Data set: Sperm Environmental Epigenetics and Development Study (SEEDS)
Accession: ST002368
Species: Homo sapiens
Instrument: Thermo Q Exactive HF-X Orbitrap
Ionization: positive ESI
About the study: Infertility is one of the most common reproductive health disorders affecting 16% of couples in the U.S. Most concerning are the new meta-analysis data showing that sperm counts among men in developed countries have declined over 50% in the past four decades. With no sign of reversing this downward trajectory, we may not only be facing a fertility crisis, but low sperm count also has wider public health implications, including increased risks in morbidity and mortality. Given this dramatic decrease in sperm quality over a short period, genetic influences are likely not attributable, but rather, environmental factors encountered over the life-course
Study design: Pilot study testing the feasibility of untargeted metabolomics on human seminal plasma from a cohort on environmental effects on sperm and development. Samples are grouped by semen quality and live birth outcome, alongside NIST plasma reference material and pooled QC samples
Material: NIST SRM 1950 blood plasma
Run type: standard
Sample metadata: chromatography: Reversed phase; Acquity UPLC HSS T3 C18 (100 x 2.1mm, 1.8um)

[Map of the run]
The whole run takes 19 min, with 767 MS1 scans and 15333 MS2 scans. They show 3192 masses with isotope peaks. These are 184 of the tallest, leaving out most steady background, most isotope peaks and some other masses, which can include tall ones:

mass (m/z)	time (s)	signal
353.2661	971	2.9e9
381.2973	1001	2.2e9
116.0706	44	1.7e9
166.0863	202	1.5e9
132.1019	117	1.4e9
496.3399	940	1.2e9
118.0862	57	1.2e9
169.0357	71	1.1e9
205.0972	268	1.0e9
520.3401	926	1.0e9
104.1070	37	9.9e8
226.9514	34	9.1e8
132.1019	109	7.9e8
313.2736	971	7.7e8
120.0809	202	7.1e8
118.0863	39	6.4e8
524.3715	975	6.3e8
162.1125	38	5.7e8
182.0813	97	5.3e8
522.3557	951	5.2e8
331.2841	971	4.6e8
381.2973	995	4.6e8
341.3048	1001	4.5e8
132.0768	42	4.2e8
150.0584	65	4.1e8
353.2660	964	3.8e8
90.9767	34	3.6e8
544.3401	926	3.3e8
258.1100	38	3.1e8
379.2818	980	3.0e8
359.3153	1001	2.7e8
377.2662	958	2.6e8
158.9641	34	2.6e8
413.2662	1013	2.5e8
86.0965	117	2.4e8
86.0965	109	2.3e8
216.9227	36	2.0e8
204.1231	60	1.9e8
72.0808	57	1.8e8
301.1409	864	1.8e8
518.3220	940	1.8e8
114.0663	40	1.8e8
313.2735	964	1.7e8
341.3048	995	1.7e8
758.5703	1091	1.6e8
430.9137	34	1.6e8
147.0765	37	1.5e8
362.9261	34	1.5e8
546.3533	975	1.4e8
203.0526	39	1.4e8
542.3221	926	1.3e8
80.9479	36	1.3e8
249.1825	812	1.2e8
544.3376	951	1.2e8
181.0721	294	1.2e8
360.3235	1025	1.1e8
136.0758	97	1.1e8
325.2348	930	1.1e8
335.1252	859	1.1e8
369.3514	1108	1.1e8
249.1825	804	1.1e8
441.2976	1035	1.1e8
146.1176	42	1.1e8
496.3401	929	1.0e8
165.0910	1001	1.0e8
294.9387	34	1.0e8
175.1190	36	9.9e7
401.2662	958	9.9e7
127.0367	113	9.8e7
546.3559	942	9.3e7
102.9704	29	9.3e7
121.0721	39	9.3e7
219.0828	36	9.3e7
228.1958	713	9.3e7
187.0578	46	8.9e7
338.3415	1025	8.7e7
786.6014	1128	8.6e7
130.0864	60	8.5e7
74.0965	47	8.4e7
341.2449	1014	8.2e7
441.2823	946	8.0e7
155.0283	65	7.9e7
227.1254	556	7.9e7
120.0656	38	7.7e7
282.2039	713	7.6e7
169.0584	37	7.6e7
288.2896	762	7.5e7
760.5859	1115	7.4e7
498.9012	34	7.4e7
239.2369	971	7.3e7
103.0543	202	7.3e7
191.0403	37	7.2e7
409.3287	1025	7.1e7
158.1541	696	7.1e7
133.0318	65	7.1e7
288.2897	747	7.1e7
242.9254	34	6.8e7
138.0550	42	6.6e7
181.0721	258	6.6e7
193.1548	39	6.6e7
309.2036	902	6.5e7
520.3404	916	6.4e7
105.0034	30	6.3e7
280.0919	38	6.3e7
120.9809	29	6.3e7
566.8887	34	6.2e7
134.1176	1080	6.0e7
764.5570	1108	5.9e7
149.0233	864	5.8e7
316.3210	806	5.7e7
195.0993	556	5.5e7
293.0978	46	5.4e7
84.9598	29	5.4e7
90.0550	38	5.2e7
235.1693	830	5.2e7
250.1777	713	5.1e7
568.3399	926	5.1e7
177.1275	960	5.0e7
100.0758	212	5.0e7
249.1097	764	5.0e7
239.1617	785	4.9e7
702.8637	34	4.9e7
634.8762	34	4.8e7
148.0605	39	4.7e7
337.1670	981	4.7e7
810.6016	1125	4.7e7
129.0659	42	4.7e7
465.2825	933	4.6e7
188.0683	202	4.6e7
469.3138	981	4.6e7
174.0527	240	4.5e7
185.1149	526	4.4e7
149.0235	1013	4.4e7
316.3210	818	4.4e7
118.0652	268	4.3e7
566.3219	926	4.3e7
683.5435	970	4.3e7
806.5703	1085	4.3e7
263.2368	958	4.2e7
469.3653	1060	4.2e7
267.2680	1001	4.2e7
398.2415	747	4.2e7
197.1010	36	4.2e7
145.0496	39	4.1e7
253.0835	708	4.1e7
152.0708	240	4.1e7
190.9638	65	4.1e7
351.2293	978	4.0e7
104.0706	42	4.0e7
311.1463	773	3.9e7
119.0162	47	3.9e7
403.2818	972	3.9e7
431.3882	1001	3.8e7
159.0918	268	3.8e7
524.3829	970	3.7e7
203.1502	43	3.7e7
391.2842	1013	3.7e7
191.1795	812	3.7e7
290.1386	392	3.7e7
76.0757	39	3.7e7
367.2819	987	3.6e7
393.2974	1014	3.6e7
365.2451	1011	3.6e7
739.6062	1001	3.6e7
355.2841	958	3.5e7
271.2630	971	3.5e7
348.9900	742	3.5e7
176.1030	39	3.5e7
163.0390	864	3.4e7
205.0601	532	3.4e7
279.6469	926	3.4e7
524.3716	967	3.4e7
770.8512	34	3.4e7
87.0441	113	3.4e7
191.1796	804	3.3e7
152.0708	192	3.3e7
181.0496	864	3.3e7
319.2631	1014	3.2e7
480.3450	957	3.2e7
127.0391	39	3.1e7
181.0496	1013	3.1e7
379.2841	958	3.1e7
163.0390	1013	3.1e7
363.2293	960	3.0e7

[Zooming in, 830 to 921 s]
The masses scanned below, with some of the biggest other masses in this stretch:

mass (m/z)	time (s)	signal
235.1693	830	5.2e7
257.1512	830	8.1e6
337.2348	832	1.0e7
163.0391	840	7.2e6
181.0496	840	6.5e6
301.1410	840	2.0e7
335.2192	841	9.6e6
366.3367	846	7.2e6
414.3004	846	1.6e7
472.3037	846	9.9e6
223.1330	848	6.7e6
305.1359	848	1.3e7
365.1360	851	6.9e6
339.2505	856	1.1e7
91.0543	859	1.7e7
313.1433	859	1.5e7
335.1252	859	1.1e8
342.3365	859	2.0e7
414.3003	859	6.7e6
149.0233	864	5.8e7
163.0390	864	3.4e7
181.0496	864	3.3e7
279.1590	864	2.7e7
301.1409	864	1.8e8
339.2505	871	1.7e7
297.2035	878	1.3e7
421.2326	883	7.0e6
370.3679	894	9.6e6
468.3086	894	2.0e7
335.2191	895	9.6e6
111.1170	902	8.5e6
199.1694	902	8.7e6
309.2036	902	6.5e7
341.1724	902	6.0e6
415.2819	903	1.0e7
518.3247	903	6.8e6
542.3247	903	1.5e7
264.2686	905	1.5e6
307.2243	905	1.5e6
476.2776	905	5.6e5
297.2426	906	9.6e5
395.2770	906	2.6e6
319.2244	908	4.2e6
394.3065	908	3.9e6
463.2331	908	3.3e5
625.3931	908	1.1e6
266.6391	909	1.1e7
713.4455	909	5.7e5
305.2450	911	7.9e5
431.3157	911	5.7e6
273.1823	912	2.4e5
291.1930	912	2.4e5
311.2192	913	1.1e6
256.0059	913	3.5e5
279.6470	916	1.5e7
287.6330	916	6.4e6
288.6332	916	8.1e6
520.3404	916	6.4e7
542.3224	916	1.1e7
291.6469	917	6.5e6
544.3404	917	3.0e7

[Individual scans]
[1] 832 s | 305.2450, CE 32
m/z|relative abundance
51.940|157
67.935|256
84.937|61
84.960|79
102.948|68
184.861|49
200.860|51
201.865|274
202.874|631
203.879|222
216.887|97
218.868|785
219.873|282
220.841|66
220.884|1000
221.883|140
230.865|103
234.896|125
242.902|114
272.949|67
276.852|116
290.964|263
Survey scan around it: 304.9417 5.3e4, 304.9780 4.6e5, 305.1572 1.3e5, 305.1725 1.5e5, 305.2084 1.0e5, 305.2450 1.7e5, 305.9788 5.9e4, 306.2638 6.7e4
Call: The ion is C18H34NaO2+. This ion alone may not settle the call. Some main peaks are unassigned, so the spectrum may be mixed. The spectrum may be mixed.

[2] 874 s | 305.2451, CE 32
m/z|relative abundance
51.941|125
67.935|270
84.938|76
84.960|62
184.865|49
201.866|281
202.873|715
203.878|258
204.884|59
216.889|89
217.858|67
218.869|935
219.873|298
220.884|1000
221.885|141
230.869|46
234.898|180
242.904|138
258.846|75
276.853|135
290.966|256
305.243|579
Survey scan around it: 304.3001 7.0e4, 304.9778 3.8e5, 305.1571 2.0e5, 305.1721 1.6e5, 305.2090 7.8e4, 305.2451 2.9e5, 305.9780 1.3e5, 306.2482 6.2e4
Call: The ion is C18H34NaO2+. This ion alone may not settle the call. Some main peaks are unassigned, so the spectrum may be mixed. The spectrum may be mixed.

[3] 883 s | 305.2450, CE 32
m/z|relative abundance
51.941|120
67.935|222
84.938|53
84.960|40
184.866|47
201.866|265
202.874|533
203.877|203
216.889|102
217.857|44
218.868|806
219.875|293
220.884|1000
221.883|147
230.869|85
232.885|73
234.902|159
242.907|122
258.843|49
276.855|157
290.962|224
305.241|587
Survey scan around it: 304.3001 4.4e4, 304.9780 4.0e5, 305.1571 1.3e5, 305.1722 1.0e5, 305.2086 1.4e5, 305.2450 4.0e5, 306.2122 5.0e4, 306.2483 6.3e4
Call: The ion is C18H34NaO2+. This ion alone may not settle the call. Some main peaks are unassigned, so the spectrum may be mixed. The spectrum may be mixed.

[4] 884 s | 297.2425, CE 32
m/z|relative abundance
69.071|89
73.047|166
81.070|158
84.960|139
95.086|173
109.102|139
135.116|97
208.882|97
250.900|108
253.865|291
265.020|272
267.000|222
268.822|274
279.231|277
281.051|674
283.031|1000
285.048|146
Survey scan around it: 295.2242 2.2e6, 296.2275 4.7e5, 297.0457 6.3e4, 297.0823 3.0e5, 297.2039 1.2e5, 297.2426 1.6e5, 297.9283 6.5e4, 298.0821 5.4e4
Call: Tentative composition C18H33O3+. Some main peaks are unassigned, so the spectrum may be mixed. The spectrum may be mixed.

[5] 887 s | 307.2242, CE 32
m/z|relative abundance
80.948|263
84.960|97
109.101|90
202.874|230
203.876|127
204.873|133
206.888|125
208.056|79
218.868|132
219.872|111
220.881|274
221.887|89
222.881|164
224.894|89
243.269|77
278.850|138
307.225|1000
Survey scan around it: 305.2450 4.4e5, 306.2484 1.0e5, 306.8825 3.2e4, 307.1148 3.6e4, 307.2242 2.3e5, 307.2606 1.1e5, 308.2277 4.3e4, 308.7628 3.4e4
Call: Tentative composition C17H32NaO3+. This ion alone may not settle the call. Some main peaks are unassigned, so the spectrum may be mixed.

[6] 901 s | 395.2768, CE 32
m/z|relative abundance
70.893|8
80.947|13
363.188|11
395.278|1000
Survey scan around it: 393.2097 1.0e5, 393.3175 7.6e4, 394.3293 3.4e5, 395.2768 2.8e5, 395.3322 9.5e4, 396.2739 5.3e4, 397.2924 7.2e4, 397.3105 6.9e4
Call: Tentative composition C21H40NaO5+. This ion alone may not settle the call.

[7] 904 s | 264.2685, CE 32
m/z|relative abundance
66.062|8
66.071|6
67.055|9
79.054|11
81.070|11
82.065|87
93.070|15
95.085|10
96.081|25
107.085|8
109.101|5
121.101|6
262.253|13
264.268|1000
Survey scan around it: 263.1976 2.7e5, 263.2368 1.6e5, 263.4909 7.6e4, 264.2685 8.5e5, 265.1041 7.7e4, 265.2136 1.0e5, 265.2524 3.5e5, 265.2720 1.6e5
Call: The ion is C18H34N+. (p = 0.96).
Fragment ions:
67.055 = C5H7+ loss of C13H27N
79.054 = C6H7+ loss of C12H27N
81.070 = C6H9+ loss of C12H25N
82.065 = C5H8N+ loss of C13H26
93.070 = C7H9+ loss of C11H25N
95.085 = C7H11+ loss of C11H23N
96.081 = C6H10N+ loss of C12H24
107.085 = C8H11+ loss of C10H23N
109.101 = C8H13+ loss of C10H21N
121.101 = C9H13+ loss of C9H21N
264.268 = C18H34N+ (precursor)

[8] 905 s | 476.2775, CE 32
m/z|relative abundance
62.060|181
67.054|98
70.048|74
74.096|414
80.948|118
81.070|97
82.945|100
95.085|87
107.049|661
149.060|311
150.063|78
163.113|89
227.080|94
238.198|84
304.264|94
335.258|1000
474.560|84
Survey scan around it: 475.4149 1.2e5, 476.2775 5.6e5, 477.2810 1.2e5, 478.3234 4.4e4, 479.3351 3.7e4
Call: lysophosphatidylethanolamine; LPE 18:3; C23H42NO7P; [M+H]+.
Fragment ions:
62.060 = C2H8NO+
67.054 = C5H7+
74.096 = C4H12N+
81.070 = C6H9+
95.085 = C7H11+
107.049 = C7H7O+
149.060 = C9H9O2+
304.264 = C20H34NO+ loss of C3H9O6P
335.258 = C21H35O3+ loss of C2H8NO4P

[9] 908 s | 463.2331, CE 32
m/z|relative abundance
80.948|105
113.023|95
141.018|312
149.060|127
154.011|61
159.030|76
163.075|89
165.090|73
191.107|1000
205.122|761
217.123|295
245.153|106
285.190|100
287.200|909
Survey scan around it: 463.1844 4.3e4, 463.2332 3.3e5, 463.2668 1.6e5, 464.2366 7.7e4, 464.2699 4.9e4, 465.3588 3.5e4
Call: The ion is C25H35O8+. (p = 0.98).
Fragment ions:
113.023 = C5H5O3+
141.018 = C6H5O4+
149.060 = C9H9O2+
159.030 = C6H7O5+
163.075 = C10H11O2+
191.107 = C12H15O2+
205.122 = C13H17O2+
217.123 = C14H17O2+
245.153 = C16H21O2+
287.200 = C19H27O2+ loss of C6H8O6

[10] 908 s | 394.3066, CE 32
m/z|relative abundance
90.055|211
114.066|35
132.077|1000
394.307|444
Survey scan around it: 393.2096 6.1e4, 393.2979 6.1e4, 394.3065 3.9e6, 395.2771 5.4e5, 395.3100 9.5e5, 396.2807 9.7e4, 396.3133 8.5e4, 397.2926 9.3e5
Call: C22H40N3O3+; most likely C22H39N3O3 as [M+H]+. No structure assigned. (p = 0.96).
Fragment ions:
90.055 = C3H8NO2+
132.077 = C4H10N3O2+
394.307 = C22H40N3O3+ (precursor)

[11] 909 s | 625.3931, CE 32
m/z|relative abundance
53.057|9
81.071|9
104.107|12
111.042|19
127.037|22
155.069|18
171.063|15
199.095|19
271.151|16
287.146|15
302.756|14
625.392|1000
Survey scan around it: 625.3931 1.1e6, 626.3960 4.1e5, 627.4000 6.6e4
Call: C32H58NaO10+; most likely C32H58O10 as [M+Na]+. No structure assigned. (p = 0.89). Class: Benzene and substituted derivatives. A better scan would help confirm this.
Chance of each structure for C32H58O10 [M+Na]+:
Igepal CA, CC(C)(C)CC(C)(C)c1ccc(OCCOCCOCCOCCOCCOCCOCCOCCOCCO)cc1: 39%
CCCCCCCCc1ccccc1OCCOCCOCCOCCOCCOCCOCCOCCOCCO: 3%
something else: 58%
Fragment ions:
81.071 = C6H9+
111.042 = C4H8NaO2+
127.037 = C4H8NaO3+
171.063 = C6H12NaO4+
199.095 = C8H16NaO4+
287.146 = C12H24NaO6+
625.392 = C32H58NaO10+ (precursor)

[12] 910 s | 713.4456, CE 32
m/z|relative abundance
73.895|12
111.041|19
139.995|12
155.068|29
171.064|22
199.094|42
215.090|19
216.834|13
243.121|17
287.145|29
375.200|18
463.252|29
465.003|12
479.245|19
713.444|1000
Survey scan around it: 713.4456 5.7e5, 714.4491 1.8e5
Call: C36H66NaO12+; most likely C36H66O12 as [M+Na]+. No structure assigned. (p = 0.71).
Chance of each structure for C36H66O12 [M+Na]+:
Octoxynol-11, CC(C)(C)CC(C)(C)c1ccc(OCCOCCOCCOCCOCCOCCOCCOCCOCCOCCOCCO)cc1: 39%
CCCCCCCCc1ccc(OCCOCCOCCOCCOCCOCCOCCOCCOCCOCCOCCO)cc1: 18%
something else: 43%
Fragment ions:
111.041 = C4H8NaO2+
155.068 = C6H12NaO3+
171.064 = C6H12NaO4+
199.094 = C8H16NaO4+
243.121 = C10H20NaO5+
375.200 = C16H32NaO8+
463.252 = C20H40NaO10+
479.245 = C20H40NaO11+
713.444 = C36H66NaO12+ (precursor)

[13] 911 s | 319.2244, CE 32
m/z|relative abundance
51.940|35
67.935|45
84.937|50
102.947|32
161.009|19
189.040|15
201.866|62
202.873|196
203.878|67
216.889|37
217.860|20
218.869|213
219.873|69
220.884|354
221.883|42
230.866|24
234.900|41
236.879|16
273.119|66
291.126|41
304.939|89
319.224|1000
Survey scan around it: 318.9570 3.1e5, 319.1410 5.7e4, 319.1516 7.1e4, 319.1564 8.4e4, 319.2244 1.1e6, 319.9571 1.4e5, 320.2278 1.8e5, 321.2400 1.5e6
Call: Tentative composition C18H32NaO3+. This ion alone may not settle the call.

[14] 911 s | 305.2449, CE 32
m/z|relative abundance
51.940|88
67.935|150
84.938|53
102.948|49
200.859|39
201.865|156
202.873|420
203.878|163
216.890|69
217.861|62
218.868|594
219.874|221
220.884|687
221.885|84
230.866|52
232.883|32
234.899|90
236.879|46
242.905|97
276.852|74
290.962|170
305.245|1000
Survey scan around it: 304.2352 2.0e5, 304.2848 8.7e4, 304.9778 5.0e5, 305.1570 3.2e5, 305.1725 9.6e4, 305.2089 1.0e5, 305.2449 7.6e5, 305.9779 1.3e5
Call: The ion is C18H34NaO2+. This ion alone may not settle the call. Some main peaks are unassigned, so the spectrum may be mixed. The spectrum may be mixed.

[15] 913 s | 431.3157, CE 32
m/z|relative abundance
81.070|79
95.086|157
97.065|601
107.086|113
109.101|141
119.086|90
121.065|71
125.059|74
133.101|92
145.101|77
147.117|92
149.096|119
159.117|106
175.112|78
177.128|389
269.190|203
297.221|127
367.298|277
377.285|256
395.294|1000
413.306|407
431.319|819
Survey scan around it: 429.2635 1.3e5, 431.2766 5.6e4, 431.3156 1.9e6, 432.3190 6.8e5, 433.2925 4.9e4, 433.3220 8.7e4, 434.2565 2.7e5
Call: [M+H]+ of C27H42O4; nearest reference CC(CCCC(C)C1CCC2C3C(O)CC4=CC(=O)CCC4(C)C3CCC12C)C(=O)O, or a close isomer. The spectrum does not separate it from CC(CCCC(C)C1CCC2C3C(O)C=C4CC(=O)CCC4(C)C3CCC12C)C(=O)O. Compound class: Steroids and steroid derivatives.
Fragment ions:
81.070 = C6H9+
95.086 = C7H11+
97.065 = C6H9O+
107.086 = C8H11+
109.101 = C8H13+
119.086 = C9H11+
125.059 = C7H9O2+
133.101 = C10H13+
145.101 = C11H13+
147.117 = C11H15+
149.096 = C10H13O+
159.117 = C12H15+
175.112 = C12H15O+
177.128 = C12H17O+
269.190 = C19H25O+ loss of C8H18O3
297.221 = C21H29O+ loss of C6H14O3
377.285 = C27H37O+ loss of 3 H2O
395.294 = C27H39O2+ loss of 2 H2O
413.306 = C27H41O3+ loss of H2O
431.319 = C27H43O4+ (precursor)

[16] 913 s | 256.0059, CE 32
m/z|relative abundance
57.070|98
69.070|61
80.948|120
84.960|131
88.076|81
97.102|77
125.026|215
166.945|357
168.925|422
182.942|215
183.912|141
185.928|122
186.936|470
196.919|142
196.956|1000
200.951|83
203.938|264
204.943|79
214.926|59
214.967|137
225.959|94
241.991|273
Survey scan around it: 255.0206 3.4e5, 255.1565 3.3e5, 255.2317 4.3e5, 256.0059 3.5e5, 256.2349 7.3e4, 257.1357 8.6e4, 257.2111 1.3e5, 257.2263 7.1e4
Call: Reads as inorganic or metal-containing ion. (p = 0.80)

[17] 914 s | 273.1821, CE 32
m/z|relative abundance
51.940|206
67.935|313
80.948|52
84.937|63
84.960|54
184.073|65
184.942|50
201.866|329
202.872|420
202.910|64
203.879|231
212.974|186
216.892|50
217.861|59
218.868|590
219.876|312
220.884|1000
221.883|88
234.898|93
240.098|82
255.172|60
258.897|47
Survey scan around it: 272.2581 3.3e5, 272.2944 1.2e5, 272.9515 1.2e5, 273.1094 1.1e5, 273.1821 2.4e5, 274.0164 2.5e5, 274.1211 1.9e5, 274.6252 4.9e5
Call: Reads as inorganic or metal-containing ion. (p = 0.80) The spectrum may be mixed.

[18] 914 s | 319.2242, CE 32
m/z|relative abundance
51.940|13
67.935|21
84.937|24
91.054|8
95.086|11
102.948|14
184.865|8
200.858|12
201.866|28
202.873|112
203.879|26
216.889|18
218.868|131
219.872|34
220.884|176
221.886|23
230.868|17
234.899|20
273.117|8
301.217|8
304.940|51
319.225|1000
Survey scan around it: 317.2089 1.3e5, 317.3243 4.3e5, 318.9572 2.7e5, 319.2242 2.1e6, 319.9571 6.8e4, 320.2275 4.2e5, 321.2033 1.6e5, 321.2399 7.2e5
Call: Tentative composition C18H32NaO3+. This ion alone may not settle the call.

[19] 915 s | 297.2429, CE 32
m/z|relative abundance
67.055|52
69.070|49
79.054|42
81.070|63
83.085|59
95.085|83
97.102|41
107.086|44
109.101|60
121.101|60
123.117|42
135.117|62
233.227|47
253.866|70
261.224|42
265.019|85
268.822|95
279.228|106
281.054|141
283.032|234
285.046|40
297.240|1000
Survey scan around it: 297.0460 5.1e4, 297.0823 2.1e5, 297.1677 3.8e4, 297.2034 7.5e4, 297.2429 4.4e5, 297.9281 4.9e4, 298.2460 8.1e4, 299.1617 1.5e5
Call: Precursor loses CH2O2 + H2O to 233.227. Low-mass fragments fit 135.117 C10H15+, 123.117 C9H15+, 121.101 C9H13+, 109.101 C8H13+, 107.086 C8H11+, 97.102 C7H13+, 95.085 C7H11+, 81.070 C6H9+, 79.054 C6H7+, 69.070 C5H9+, 67.055 C5H7+.

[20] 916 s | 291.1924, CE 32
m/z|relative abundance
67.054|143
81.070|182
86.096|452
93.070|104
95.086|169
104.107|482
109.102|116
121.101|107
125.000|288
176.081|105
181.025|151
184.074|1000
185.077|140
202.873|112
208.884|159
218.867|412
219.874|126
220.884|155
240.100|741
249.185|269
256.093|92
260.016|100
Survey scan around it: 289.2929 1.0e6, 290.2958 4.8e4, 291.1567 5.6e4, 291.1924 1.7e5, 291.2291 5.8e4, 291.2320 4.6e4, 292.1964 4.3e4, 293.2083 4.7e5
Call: Low-mass fragments fit 121.101 C9H13+, 104.107 C5H14NO+, 95.086 C7H11+, 93.070 C7H9+, 86.096 C5H12N+, 81.070 C6H9+, 67.054 C5H7+. Commonly read as 104.107 (choline), though other structures fit.

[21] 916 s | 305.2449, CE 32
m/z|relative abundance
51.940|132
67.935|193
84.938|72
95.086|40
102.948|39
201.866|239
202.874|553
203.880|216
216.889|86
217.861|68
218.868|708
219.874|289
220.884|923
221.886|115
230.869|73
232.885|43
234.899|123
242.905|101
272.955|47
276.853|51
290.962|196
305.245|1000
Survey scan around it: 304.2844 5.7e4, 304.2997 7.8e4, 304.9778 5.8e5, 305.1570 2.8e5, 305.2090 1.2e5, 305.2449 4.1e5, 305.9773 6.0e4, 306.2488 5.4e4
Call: The ion is C18H34NaO2+. This ion alone may not settle the call. Some main peaks are unassigned, so the spectrum may be mixed. The spectrum may be mixed.

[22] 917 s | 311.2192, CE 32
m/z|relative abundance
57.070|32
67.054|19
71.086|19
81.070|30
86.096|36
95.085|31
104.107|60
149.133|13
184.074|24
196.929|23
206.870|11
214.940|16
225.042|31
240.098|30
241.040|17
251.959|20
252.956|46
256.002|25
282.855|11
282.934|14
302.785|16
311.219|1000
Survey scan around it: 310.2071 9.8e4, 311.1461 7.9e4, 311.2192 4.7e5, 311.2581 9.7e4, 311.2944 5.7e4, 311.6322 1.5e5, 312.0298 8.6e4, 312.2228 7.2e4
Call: Low-mass fragments fit 104.107 C5H14NO+, 95.085 C7H11+, 86.096 C5H12N+, 81.070 C6H9+, 71.086 C5H11+, 67.054 C5H7+, 57.070 C4H9+. Commonly read as 104.107 (choline), though other structures fit.

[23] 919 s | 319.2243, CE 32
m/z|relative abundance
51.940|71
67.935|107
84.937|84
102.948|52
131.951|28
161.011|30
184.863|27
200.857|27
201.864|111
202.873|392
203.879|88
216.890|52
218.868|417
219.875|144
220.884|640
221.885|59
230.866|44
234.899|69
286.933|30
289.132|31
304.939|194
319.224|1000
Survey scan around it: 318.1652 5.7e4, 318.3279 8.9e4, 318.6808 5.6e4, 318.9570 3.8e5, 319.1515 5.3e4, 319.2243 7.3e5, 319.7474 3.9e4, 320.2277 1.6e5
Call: Tentative composition C18H32NaO3+. This ion alone may not settle the call. Some main peaks are unassigned, so the spectrum may be mixed.

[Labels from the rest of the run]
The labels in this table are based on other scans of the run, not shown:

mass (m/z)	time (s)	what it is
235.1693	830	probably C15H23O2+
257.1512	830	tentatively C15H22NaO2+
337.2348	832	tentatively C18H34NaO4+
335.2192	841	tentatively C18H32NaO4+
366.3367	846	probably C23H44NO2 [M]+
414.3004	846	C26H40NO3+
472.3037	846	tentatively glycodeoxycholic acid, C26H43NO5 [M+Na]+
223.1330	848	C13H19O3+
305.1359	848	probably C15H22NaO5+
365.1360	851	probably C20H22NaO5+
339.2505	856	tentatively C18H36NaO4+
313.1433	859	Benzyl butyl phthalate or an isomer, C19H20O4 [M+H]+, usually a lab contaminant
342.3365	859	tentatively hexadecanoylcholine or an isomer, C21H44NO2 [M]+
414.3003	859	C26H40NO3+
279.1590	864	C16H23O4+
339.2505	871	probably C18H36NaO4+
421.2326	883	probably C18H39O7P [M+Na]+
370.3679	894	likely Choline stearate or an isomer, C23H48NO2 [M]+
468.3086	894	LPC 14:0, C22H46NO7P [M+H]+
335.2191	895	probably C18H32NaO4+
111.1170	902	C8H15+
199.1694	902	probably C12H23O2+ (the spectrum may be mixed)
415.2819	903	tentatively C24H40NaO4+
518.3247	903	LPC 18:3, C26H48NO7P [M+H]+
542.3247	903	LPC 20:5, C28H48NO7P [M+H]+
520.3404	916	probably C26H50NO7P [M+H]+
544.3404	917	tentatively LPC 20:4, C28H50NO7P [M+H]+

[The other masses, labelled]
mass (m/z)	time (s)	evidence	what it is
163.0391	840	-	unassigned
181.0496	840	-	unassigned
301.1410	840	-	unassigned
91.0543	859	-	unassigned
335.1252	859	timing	probably [M+Na]+ of the molecule that gives 313.1433 (Benzyl butyl phthalate or an isomer), usually a lab contaminant
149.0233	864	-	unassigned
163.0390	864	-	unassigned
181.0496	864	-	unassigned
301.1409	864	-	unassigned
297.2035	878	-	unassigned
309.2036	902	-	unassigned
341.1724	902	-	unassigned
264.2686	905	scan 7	C18H34N+
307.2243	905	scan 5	tentatively C17H32NaO3+ (the spectrum may be mixed)
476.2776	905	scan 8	LPE 18:3, C23H42NO7P [M+H]+
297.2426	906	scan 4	tentatively C18H33O3+ (the spectrum may be mixed)
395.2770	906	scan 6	tentatively C21H40NaO5+
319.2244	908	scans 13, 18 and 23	tentatively C18H32NaO3+
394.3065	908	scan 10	probably C22H39N3O3 [M+H]+
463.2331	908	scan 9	C25H35O8+
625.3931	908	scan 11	probably C32H58O10 [M+Na]+
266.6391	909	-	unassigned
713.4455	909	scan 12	probably C36H66O12 [M+Na]+
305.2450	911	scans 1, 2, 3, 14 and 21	probably C18H34NaO2+ (the spectrum may be mixed)
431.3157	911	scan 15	tentatively CC(CCCC(C)C1CCC2C3C(O)CC4=CC(=O)CCC4(C)C3CCC12C)C(=O)O or an isomer, C27H42O4 [M+H]+
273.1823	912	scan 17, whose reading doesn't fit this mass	unassigned
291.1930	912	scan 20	unassigned
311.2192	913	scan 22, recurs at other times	unassigned (perhaps background, or a peak's tail)
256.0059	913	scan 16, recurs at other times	probably an inorganic or metal-containing ion (perhaps background, or a peak's tail)
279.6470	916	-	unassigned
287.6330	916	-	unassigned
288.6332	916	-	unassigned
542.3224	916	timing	probably [M+Na]+ of the molecule that gives 520.3404 (C26H50NO7P)
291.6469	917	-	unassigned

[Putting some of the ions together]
- At 859 s, 2 masses probably come from one molecule, Benzyl butyl phthalate or an isomer (C19H20O4), usually a lab contaminant: 313.1433 [M+H]+ and 335.1252 [M+Na]+.
- At 916 s, 2 masses probably come from one molecule, C26H50NO7P: 520.3404 [M+H]+ and 542.3224 [M+Na]+.